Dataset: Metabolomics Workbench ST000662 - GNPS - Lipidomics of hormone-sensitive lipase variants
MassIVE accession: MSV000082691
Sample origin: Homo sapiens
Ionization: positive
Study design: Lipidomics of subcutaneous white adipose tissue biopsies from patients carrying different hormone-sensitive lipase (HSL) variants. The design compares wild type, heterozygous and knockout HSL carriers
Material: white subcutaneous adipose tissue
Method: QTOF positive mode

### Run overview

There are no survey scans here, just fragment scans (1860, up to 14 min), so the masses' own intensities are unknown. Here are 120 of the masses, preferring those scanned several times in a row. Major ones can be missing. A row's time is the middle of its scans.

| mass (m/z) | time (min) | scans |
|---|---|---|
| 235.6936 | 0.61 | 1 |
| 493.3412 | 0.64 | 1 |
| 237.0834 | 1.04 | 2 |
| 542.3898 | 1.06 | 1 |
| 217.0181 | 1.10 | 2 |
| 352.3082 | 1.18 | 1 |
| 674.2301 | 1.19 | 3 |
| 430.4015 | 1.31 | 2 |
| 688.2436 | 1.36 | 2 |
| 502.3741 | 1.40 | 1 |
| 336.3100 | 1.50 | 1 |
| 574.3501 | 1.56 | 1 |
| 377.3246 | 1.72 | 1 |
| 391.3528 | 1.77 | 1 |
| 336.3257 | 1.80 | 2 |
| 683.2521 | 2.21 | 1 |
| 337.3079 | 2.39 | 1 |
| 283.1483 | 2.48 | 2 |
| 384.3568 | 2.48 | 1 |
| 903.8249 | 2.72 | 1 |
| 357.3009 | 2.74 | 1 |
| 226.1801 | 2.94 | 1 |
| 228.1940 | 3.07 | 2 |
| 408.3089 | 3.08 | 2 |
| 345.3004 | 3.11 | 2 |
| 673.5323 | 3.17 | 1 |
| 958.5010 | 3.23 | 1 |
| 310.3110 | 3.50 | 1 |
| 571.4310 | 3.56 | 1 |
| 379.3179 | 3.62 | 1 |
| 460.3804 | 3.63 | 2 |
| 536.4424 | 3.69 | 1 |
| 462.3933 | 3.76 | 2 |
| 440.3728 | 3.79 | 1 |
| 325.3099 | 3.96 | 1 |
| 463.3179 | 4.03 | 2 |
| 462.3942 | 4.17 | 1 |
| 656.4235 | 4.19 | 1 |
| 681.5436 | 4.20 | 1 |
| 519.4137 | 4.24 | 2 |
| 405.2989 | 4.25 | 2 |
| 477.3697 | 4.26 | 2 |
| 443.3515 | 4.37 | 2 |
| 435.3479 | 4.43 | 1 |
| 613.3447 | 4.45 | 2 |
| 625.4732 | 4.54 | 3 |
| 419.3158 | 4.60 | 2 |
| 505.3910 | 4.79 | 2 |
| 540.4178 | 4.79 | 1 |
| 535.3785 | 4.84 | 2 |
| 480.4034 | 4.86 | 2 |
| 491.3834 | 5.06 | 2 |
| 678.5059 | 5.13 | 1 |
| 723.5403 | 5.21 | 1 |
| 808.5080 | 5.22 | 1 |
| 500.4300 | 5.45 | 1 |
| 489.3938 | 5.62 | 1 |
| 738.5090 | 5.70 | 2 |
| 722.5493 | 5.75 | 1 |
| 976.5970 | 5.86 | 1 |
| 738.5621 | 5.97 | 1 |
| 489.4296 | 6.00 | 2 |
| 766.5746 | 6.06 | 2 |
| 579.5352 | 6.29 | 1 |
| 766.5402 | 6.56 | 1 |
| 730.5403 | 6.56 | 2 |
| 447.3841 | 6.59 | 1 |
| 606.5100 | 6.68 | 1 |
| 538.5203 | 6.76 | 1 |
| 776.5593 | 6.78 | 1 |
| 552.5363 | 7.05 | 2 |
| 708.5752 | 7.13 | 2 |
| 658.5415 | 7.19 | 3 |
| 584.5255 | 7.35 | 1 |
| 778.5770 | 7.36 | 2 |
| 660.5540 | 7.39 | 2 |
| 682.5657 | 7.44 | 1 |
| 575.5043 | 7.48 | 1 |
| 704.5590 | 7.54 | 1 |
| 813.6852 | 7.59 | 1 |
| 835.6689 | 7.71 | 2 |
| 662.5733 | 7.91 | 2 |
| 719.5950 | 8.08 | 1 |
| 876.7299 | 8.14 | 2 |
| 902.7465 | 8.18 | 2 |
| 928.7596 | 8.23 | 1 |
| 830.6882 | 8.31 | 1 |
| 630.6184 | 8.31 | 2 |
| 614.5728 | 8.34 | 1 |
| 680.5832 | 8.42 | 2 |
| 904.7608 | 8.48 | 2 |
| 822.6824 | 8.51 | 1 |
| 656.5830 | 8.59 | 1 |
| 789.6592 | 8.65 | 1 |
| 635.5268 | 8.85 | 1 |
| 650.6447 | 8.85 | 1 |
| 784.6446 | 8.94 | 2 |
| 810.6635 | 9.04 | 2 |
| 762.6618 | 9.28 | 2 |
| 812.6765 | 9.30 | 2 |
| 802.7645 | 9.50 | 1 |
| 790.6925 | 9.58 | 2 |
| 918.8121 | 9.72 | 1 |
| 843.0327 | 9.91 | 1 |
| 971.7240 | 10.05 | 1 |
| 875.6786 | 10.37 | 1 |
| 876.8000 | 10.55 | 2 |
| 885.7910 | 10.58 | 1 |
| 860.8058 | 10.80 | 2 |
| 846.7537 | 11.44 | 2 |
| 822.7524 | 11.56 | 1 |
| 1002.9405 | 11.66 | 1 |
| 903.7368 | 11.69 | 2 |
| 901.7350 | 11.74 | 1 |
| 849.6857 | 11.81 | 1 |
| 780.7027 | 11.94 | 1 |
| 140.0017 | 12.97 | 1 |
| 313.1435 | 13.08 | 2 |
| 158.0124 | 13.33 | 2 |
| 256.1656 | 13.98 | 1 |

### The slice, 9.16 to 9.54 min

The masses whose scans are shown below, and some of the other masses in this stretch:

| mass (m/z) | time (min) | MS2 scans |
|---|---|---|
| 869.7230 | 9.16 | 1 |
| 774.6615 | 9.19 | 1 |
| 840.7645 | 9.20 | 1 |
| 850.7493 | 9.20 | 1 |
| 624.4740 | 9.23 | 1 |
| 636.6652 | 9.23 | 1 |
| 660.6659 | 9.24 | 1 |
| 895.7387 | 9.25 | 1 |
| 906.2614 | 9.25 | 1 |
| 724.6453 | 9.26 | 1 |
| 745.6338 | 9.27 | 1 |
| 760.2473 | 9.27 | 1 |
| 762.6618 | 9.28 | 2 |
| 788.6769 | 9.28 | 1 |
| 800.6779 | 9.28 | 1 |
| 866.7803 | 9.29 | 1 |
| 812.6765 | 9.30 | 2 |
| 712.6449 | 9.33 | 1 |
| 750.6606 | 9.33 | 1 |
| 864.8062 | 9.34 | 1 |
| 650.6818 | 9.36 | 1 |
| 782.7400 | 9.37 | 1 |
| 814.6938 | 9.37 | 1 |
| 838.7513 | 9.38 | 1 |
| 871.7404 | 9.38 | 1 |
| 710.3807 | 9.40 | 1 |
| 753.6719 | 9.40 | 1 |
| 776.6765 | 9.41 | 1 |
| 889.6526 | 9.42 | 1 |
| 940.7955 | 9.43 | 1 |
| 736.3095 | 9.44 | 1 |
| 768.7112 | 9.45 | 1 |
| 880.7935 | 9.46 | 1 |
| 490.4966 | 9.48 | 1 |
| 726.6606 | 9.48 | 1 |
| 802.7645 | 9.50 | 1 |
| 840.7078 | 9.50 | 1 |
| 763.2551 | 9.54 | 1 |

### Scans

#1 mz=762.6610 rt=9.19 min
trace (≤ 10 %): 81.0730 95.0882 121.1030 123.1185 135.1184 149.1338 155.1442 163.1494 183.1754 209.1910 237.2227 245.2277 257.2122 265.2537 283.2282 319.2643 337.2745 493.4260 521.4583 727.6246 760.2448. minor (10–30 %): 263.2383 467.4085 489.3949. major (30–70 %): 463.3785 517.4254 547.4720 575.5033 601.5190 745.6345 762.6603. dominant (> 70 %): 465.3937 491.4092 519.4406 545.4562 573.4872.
[M+NH4]+ of TG 44:3, C47H84O6 (rule-based lipid annotation). Sum composition; the individual chains are not resolved.
Peak assignments:
762.6603 = C47H88NO6+ (precursor)
745.6345 = C47H85O6+ (loss of NH3)
727.6246 = C47H83O5+ (loss of H2O + NH3)
601.5190 = C39H69O4+
575.5033 = C37H67O4+
573.4872 = C37H65O4+
547.4720 = C35H63O4+
545.4562 = C35H61O4+
521.4583 = C33H61O4+
519.4406 = C33H59O4+
517.4254 = C33H57O4+
493.4260 = C31H57O4+
491.4092 = C31H55O4+
489.3949 = C31H53O4+
467.4085 = C29H55O4+
465.3937 = C29H53O4+
463.3785 = C29H51O4+
263.2383 = C18H31O+
245.2277 = C18H29+
209.1910 = C14H25O+
183.1754 = C12H23O+

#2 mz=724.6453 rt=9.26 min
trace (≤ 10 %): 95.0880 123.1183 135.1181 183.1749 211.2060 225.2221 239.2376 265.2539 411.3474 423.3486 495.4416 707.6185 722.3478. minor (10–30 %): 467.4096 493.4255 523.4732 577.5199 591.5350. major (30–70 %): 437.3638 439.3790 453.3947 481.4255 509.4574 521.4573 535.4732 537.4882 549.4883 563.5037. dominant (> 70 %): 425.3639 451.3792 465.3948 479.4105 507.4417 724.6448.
[M+NH4]+ of TG 41:1, C44H82O6 (rule-based lipid annotation).
Peak assignments:
724.6448 = C44H86NO6+ (precursor)
707.6185 = C44H83O6+ (loss of NH3)
591.5350 = C38H71O4+
577.5199 = C37H69O4+
563.5037 = C36H67O4+
549.4883 = C35H65O4+
537.4882 = C34H65O4+
535.4732 = C34H63O4+
523.4732 = C33H63O4+
521.4573 = C33H61O4+
509.4574 = C32H61O4+
507.4417 = C32H59O4+
495.4416 = C31H59O4+
493.4255 = C31H57O4+
481.4255 = C30H57O4+
479.4105 = C30H55O4+
467.4096 = C29H55O4+
465.3948 = C29H53O4+
453.3947 = C28H53O4+
451.3792 = C28H51O4+
439.3790 = C27H51O4+
437.3638 = C27H49O4+
425.3639 = C26H49O4+

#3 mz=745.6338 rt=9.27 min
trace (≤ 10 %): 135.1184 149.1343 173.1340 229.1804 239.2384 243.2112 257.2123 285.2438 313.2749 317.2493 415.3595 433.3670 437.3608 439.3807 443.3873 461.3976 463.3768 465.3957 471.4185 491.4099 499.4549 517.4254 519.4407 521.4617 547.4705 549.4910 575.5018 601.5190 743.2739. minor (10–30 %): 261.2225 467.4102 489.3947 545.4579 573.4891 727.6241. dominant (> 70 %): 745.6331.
Appears at about the same time as scan 1, and together they fit one molecule, C47H84O6, as [M+NH4]+ there and [M+H]+ here. That would make the ion C47H85O6+.
Peak assignments:
745.6331 = C47H85O6+ (precursor)
727.6241 = C47H83O5+ (loss of H2O)
601.5190 = C39H69O4+
575.5018 = C37H67O4+
573.4891 = C37H65O4+
547.4705 = C35H63O4+
545.4579 = C35H61O4+
519.4407 = C33H59O4+
517.4254 = C33H57O4+
491.4099 = C31H55O4+
489.3947 = C31H53O4+
471.4185 = C32H55O2+
467.4102 = C29H55O4+
465.3957 = C29H53O4+
463.3768 = C29H51O4+
439.3807 = C27H51O4+
415.3595 = C28H47O2+
317.2493 = C21H33O2+
313.2749 = C19H37O3+
285.2438 = C17H33O3+
261.2225 = C18H29O+
243.2112 = C18H27+

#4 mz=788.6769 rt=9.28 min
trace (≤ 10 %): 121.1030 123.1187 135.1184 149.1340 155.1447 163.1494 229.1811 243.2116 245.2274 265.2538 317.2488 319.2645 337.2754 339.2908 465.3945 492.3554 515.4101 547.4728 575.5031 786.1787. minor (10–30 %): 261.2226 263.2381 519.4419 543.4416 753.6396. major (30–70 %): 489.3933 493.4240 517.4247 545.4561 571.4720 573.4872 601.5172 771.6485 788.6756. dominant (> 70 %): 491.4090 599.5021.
triacylglycerol; TG 46:4; C49H86O6; [M+NH4]+.
Peak assignments:
788.6756 = C49H90NO6+ (precursor)
771.6485 = C49H87O6+ (loss of NH3)
753.6396 = C49H85O5+ (loss of H2O + NH3)
601.5172 = C39H69O4+
599.5021 = C39H67O4+
573.4872 = C37H65O4+
571.4720 = C37H63O4+
545.4561 = C35H61O4+
543.4416 = C35H59O4+
519.4419 = C33H59O4+
517.4247 = C33H57O4+
493.4240 = C31H57O4+
491.4090 = C31H55O4+
489.3933 = C31H53O4+
465.3945 = C29H53O4+
337.2754 = C21H37O3+
317.2488 = C21H33O2+
263.2381 = C18H31O+
261.2226 = C18H29O+
245.2274 = C18H29+

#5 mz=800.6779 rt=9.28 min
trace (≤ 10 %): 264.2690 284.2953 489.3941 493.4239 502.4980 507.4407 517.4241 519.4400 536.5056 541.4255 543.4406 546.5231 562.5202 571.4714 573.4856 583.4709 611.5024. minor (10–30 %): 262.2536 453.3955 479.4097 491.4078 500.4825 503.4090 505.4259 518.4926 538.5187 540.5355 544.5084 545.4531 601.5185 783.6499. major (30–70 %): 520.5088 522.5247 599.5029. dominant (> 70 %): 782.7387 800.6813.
Best ion formula, uncertain: C50H90NO6+. (p = 0.85).
Peak assignments:
800.6813 = C50H90NO6+ (precursor)
783.6499 = C50H87O6+ (loss of NH3)
611.5024 = C40H67O4+
601.5185 = C39H69O4+
599.5029 = C39H67O4+
583.4709 = C38H63O4+
571.4714 = C37H63O4+
562.5202 = C36H68NO3+
546.5231 = C36H68NO2+
544.5084 = C36H66NO2+
543.4406 = C35H59O4+
541.4255 = C35H57O4+
540.5355 = C34H70NO3+
538.5187 = C34H68NO3+
536.5056 = C34H66NO3+
522.5247 = C34H68NO2+
520.5088 = C34H66NO2+
519.4400 = C33H59O4+
518.4926 = C34H64NO2+
517.4241 = C33H57O4+
507.4407 = C32H59O4+
505.4259 = C32H57O4+
503.4090 = C32H55O4+
502.4980 = C34H64NO+
500.4825 = C34H62NO+
493.4239 = C31H57O4+
489.3941 = C31H53O4+
479.4097 = C30H55O4+
453.3955 = C28H53O4+
284.2953 = C18H38NO+
264.2690 = C18H34N+
262.2536 = C18H32N+

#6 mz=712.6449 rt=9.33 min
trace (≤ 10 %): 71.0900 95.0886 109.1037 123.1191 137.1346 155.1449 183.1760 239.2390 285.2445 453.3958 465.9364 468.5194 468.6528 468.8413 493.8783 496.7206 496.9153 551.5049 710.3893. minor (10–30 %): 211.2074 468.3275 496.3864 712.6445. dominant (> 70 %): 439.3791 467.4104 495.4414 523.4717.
[M+NH4]+ of TG 40:0, C43H82O6 (rule-based lipid annotation). Sum composition; the individual chains are not resolved.
Peak assignments:
712.6445 = C43H86NO6+ (precursor)
523.4717 = C33H63O4+
495.4414 = C31H59O4+
467.4104 = C29H55O4+
439.3791 = C27H51O4+
239.2390 = C16H31O+
211.2074 = C14H27O+
183.1760 = C12H23O+

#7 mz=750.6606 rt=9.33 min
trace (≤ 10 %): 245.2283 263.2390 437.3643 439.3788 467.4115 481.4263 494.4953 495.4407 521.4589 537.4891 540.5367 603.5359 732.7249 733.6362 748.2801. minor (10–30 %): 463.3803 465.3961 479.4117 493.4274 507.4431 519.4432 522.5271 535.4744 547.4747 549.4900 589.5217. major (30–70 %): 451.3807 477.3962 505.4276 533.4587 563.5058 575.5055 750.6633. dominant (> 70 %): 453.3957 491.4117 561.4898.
Lipid: TG 43:2 (C46H84O6, [M+NH4]+).
Peak assignments:
750.6633 = C46H88NO6+ (precursor)
733.6362 = C46H85O6+ (loss of NH3)
589.5217 = C38H69O4+
575.5055 = C37H67O4+
563.5058 = C36H67O4+
561.4898 = C36H65O4+
549.4900 = C35H65O4+
547.4747 = C35H63O4+
540.5367 = C34H70NO3+
535.4744 = C34H63O4+
533.4587 = C34H61O4+
522.5271 = C34H68NO2+
521.4589 = C33H61O4+
519.4432 = C33H59O4+
507.4431 = C32H59O4+
505.4276 = C32H57O4+
494.4953 = C32H64NO2+
493.4274 = C31H57O4+
491.4117 = C31H55O4+
479.4117 = C30H55O4+
477.3962 = C30H53O4+
467.4115 = C29H55O4+
465.3961 = C29H53O4+
463.3803 = C29H51O4+
453.3957 = C28H53O4+
451.3807 = C28H51O4+
263.2390 = C18H31O+

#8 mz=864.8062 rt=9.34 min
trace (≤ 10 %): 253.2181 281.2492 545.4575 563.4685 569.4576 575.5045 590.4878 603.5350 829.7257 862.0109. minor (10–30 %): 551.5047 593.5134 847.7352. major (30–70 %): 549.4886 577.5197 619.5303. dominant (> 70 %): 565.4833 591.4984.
Ion formula C54H106NO6+; adduct and structure open. (p = 0.91). Likely class: Glycerolipids.
Peak assignments:
593.5134 = C37H69O5+
577.5197 = C37H69O4+
565.4833 = C35H65O5+
551.5047 = C35H67O4+
549.4886 = C35H65O4+

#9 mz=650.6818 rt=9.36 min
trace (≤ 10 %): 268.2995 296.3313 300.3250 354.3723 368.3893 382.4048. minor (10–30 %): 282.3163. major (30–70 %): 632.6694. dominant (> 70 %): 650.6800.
Likely formula C43H87NO2 ([M+H]+, ion C43H88NO2+). (p = 0.94). Likely class: Sphingolipids.
Peak assignments:
650.6800 = C43H88NO2+ (precursor)
632.6694 = C43H86NO+ (loss of H2O)
368.3893 = C24H50NO+
296.3313 = C20H42N+
282.3163 = C19H40N+
268.2995 = C18H38N+
Structure candidates for C43H87NO2 [M+H]+, most likely first:
CCCCCCCCCCCCCCCCCCCCCCCC(=O)NC(CC)C(O)CCCCCCCCCCCCCCC (in silico), p=0.08
CCCCCCCCCCCCCCCCCCCCCCCC(=O)NC(C)C(O)CCCCCCCCCCCCCCCC (in silico), p=0.07
other, p=0.85

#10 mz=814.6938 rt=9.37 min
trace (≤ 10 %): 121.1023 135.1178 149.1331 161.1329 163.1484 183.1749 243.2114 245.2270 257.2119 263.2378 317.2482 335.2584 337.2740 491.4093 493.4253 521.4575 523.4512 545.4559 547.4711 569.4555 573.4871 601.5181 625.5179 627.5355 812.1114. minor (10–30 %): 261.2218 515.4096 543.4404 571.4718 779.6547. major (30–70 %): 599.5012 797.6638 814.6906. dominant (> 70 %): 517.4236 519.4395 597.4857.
Lipid: TG 48:5 (C51H88O6, [M+NH4]+).
Peak assignments:
814.6906 = C51H92NO6+ (precursor)
797.6638 = C51H89O6+ (loss of NH3)
779.6547 = C51H87O5+ (loss of H2O + NH3)
625.5179 = C41H69O4+
601.5181 = C39H69O4+
571.4718 = C37H63O4+
569.4555 = C37H61O4+
545.4559 = C35H61O4+
543.4404 = C35H59O4+
523.4512 = C36H59O2+
521.4575 = C33H61O4+
519.4395 = C33H59O4+
517.4236 = C33H57O4+
515.4096 = C33H55O4+
493.4253 = C31H57O4+
491.4093 = C31H55O4+
337.2740 = C21H37O3+
317.2482 = C21H33O2+
263.2378 = C18H31O+
261.2218 = C18H29O+
257.2119 = C15H29O3+
243.2114 = C18H27+
183.1749 = C12H23O+

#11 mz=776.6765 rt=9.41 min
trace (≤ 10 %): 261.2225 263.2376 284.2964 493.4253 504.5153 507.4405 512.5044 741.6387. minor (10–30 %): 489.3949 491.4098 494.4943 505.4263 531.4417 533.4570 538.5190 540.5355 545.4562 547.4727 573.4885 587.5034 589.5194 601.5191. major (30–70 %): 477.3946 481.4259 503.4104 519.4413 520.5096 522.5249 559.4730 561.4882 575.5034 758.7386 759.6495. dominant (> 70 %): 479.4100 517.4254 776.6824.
Ion formula C48H90NO6+; adduct and structure open. (p = 0.99). Likely class: Glycerolipids.
Peak assignments:
776.6824 = C48H90NO6+ (precursor)
759.6495 = C48H87O6+ (loss of NH3)
741.6387 = C48H85O5+ (loss of H2O + NH3)
601.5191 = C39H69O4+
589.5194 = C38H69O4+
587.5034 = C38H67O4+
575.5034 = C37H67O4+
573.4885 = C37H65O4+
561.4882 = C36H65O4+
559.4730 = C36H63O4+
547.4727 = C35H63O4+
545.4562 = C35H61O4+
540.5355 = C34H70NO3+
538.5190 = C34H68NO3+
533.4570 = C34H61O4+
531.4417 = C34H59O4+
522.5249 = C34H68NO2+
520.5096 = C34H66NO2+
519.4413 = C33H59O4+
517.4254 = C33H57O4+
512.5044 = C32H66NO3+
507.4405 = C32H59O4+
505.4263 = C32H57O4+
504.5153 = C34H66NO+
503.4104 = C32H55O4+
494.4943 = C32H64NO2+
493.4253 = C31H57O4+
491.4098 = C31H55O4+
489.3949 = C31H53O4+
481.4259 = C30H57O4+
479.4100 = C30H55O4+
477.3946 = C30H53O4+
284.2964 = C18H38NO+
263.2376 = C18H31O+
261.2225 = C18H29O+

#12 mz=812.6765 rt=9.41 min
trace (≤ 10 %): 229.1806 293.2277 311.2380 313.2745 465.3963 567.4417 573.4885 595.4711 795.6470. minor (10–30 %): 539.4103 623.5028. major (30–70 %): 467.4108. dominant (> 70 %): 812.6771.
triacylglycerol; TG 48:6; C51H86O6; [M+NH4]+.
Peak assignments:
812.6771 = C51H90NO6+ (precursor)
623.5028 = C41H67O4+
595.4711 = C39H63O4+
567.4417 = C37H59O4+
539.4103 = C35H55O4+
467.4108 = C29H55O4+
311.2380 = C22H31O+
293.2277 = C22H29+

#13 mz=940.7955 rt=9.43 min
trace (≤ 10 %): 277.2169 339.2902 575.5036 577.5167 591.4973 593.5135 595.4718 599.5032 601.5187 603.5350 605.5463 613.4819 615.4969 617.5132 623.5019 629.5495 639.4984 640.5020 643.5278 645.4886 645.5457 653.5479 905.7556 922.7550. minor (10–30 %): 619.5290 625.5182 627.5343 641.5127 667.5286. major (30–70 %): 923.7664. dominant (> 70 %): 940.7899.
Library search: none. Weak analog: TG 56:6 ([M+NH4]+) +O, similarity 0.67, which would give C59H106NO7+. No formula scored well.

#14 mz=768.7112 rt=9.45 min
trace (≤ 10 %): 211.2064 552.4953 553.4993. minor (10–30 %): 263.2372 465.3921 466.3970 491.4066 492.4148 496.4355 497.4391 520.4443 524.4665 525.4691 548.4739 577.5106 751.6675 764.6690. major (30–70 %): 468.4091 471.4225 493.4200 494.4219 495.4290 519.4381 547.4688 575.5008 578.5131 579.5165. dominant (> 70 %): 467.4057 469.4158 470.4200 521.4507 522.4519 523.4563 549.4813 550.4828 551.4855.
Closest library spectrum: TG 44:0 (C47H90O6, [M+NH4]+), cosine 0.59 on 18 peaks; too weak to name it. No formula scored well.

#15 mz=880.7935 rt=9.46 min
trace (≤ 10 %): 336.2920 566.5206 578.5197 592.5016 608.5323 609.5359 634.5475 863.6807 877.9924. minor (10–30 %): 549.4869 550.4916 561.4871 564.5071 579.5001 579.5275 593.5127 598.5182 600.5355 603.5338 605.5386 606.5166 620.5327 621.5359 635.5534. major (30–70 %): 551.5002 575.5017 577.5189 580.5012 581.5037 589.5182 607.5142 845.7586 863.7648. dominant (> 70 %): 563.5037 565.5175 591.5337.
Best ion formula, uncertain: C54H106NO7+. (p = 0.80). Likely class: Glycerolipids.
Peak assignments:
845.7586 = C54H101O6+ (loss of H2O + NH3)
635.5534 = C39H73NO5+•
621.5359 = C38H71NO5+•
605.5386 = C35H73O7+
593.5127 = C37H69O5+
591.5337 = C38H71O4+
579.5001 = C36H67O5+
577.5189 = C37H69O4+
565.5175 = C36H69O4+
563.5037 = C36H67O4+
549.4869 = C35H65O4+
336.2920 = C21H38NO2+

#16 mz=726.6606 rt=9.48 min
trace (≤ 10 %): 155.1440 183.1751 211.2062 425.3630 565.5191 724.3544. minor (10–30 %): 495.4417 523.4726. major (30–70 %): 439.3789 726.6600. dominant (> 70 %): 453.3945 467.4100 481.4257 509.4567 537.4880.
Level 3: TG 41:0 | C44H84O6 | [M+NH4]+. Sum composition; the individual chains are not resolved.
Peak assignments:
726.6600 = C44H88NO6+ (precursor)
565.5191 = C36H69O4+
537.4880 = C34H65O4+
523.4726 = C33H63O4+
509.4567 = C32H61O4+
495.4417 = C31H59O4+
481.4257 = C30H57O4+
467.4100 = C29H55O4+
453.3945 = C28H53O4+
439.3789 = C27H51O4+

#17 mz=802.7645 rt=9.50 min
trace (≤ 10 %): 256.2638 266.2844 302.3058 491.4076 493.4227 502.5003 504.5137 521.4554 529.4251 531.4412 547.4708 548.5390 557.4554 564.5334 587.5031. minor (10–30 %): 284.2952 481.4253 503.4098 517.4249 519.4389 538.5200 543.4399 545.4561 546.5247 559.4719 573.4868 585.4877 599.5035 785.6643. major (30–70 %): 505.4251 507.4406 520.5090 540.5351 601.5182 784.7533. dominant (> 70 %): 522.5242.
Likely formula C52H99NO4 ([M+H]+, ion C52H100NO4+). (p = 0.73).
Peak assignments:
784.7533 = C52H98NO3+ (loss of H2O)
564.5334 = C36H70NO3+
548.5390 = C36H70NO2+
547.4708 = C35H63O4+
546.5247 = C36H68NO2+
540.5351 = C34H70NO3+
538.5200 = C34H68NO3+
522.5242 = C34H68NO2+
521.4554 = C33H61O4+
520.5090 = C34H66NO2+
507.4406 = C32H59O4+
505.4251 = C32H57O4+
504.5137 = C34H66NO+
502.5003 = C34H64NO+
481.4253 = C30H57O4+
302.3058 = C18H40NO2+
284.2952 = C18H38NO+
266.2844 = C18H36N+
256.2638 = C16H34NO+
Structure candidates for C52H99NO4 [M+H]+, most likely first:
CCCCCCCCC=CCCCCCCCC(=O)OCC(NC(=O)CCCCCCCCCCCCCCC)C(O)C=CCCCCCCCCCCCCC, p=0.37
CCCCCCCCC=CCCCCCCCC(=O)NC(COC(=O)CCCCCCCCCCCCCCC)C(O)C=CCCCCCCCCCCCCC, p=0.06
other, p=0.57

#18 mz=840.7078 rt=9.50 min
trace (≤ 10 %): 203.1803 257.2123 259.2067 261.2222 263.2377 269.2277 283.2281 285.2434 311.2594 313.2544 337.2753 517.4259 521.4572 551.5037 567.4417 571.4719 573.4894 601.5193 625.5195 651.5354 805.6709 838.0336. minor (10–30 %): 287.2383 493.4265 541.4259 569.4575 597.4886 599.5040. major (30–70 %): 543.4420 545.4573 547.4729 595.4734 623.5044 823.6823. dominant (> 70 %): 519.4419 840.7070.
Level 3: TG 50:6 | C53H90O6 | [M+NH4]+. Only the total of carbons and double bonds is known.
Peak assignments:
840.7070 = C53H94NO6+ (precursor)
823.6823 = C53H91O6+ (loss of NH3)
805.6709 = C53H89O5+ (loss of H2O + NH3)
651.5354 = C43H71O4+
625.5195 = C41H69O4+
623.5044 = C41H67O4+
599.5040 = C39H67O4+
597.4886 = C39H65O4+
595.4734 = C39H63O4+
573.4894 = C37H65O4+
571.4719 = C37H63O4+
569.4575 = C37H61O4+
567.4417 = C37H59O4+
547.4729 = C35H63O4+
545.4573 = C35H61O4+
543.4420 = C35H59O4+
541.4259 = C35H57O4+
521.4572 = C33H61O4+
519.4419 = C33H59O4+
493.4265 = C31H57O4+
337.2753 = C21H37O3+
313.2544 = C22H33O+
287.2383 = C20H31O+
269.2277 = C20H29+
261.2222 = C18H29O+
257.2123 = C15H29O3+
203.1803 = C15H23+

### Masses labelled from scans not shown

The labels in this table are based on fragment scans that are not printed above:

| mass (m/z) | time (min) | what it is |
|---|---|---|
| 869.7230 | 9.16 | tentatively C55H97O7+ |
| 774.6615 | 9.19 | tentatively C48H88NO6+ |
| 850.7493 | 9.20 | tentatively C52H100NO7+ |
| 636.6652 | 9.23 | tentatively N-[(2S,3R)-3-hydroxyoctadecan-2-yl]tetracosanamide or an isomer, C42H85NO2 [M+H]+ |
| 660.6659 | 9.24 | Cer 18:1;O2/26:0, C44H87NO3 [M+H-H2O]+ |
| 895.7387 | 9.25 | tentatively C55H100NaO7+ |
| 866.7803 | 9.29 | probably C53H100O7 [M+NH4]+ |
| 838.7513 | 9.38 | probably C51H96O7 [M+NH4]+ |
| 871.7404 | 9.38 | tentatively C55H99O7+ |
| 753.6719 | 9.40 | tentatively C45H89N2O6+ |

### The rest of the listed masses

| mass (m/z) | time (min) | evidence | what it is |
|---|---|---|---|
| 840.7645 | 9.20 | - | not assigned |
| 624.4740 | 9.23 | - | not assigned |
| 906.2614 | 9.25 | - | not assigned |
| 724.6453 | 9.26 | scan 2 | TG 41:1, C44H82O6 [M+NH4]+ |
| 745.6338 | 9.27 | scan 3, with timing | probably [M+H]+ of the molecule that gives 762.6618 (TG 44:3) |
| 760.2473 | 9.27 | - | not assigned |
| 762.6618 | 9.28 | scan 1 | TG 44:3, C47H84O6 [M+NH4]+ |
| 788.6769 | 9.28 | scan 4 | TG 46:4, C49H86O6 [M+NH4]+ |
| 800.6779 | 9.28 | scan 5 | tentatively C50H90NO6+ |
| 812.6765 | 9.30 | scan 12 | TG 48:6, C51H86O6 [M+NH4]+ |
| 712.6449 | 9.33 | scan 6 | TG 40:0, C43H82O6 [M+NH4]+ |
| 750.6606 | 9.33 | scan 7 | TG 43:2, C46H84O6 [M+NH4]+ |
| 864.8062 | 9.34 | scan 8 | C54H106NO6+ |
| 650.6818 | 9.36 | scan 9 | probably C43H87NO2 [M+H]+ |
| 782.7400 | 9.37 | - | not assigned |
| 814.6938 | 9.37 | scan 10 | TG 48:5, C51H88O6 [M+NH4]+ |
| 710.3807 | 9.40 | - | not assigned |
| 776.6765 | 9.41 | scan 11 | C48H90NO6+ |
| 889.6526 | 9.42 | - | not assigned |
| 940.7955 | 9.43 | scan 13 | not assigned |
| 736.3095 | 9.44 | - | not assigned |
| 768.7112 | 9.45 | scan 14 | not assigned |
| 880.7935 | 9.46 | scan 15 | tentatively C54H106NO7+ |
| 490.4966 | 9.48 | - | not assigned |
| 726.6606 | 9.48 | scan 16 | TG 41:0, C44H84O6 [M+NH4]+ |
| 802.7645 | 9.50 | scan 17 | probably C52H99NO4 [M+H]+ |
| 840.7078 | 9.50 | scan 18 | TG 50:6, C53H90O6 [M+NH4]+ |
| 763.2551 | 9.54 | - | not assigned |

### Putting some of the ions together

- At 9.28 min, 2 masses probably come from one molecule, TG 44:3 (C47H84O6): 762.6618 [M+NH4]+ and 745.6338 [M+H]+.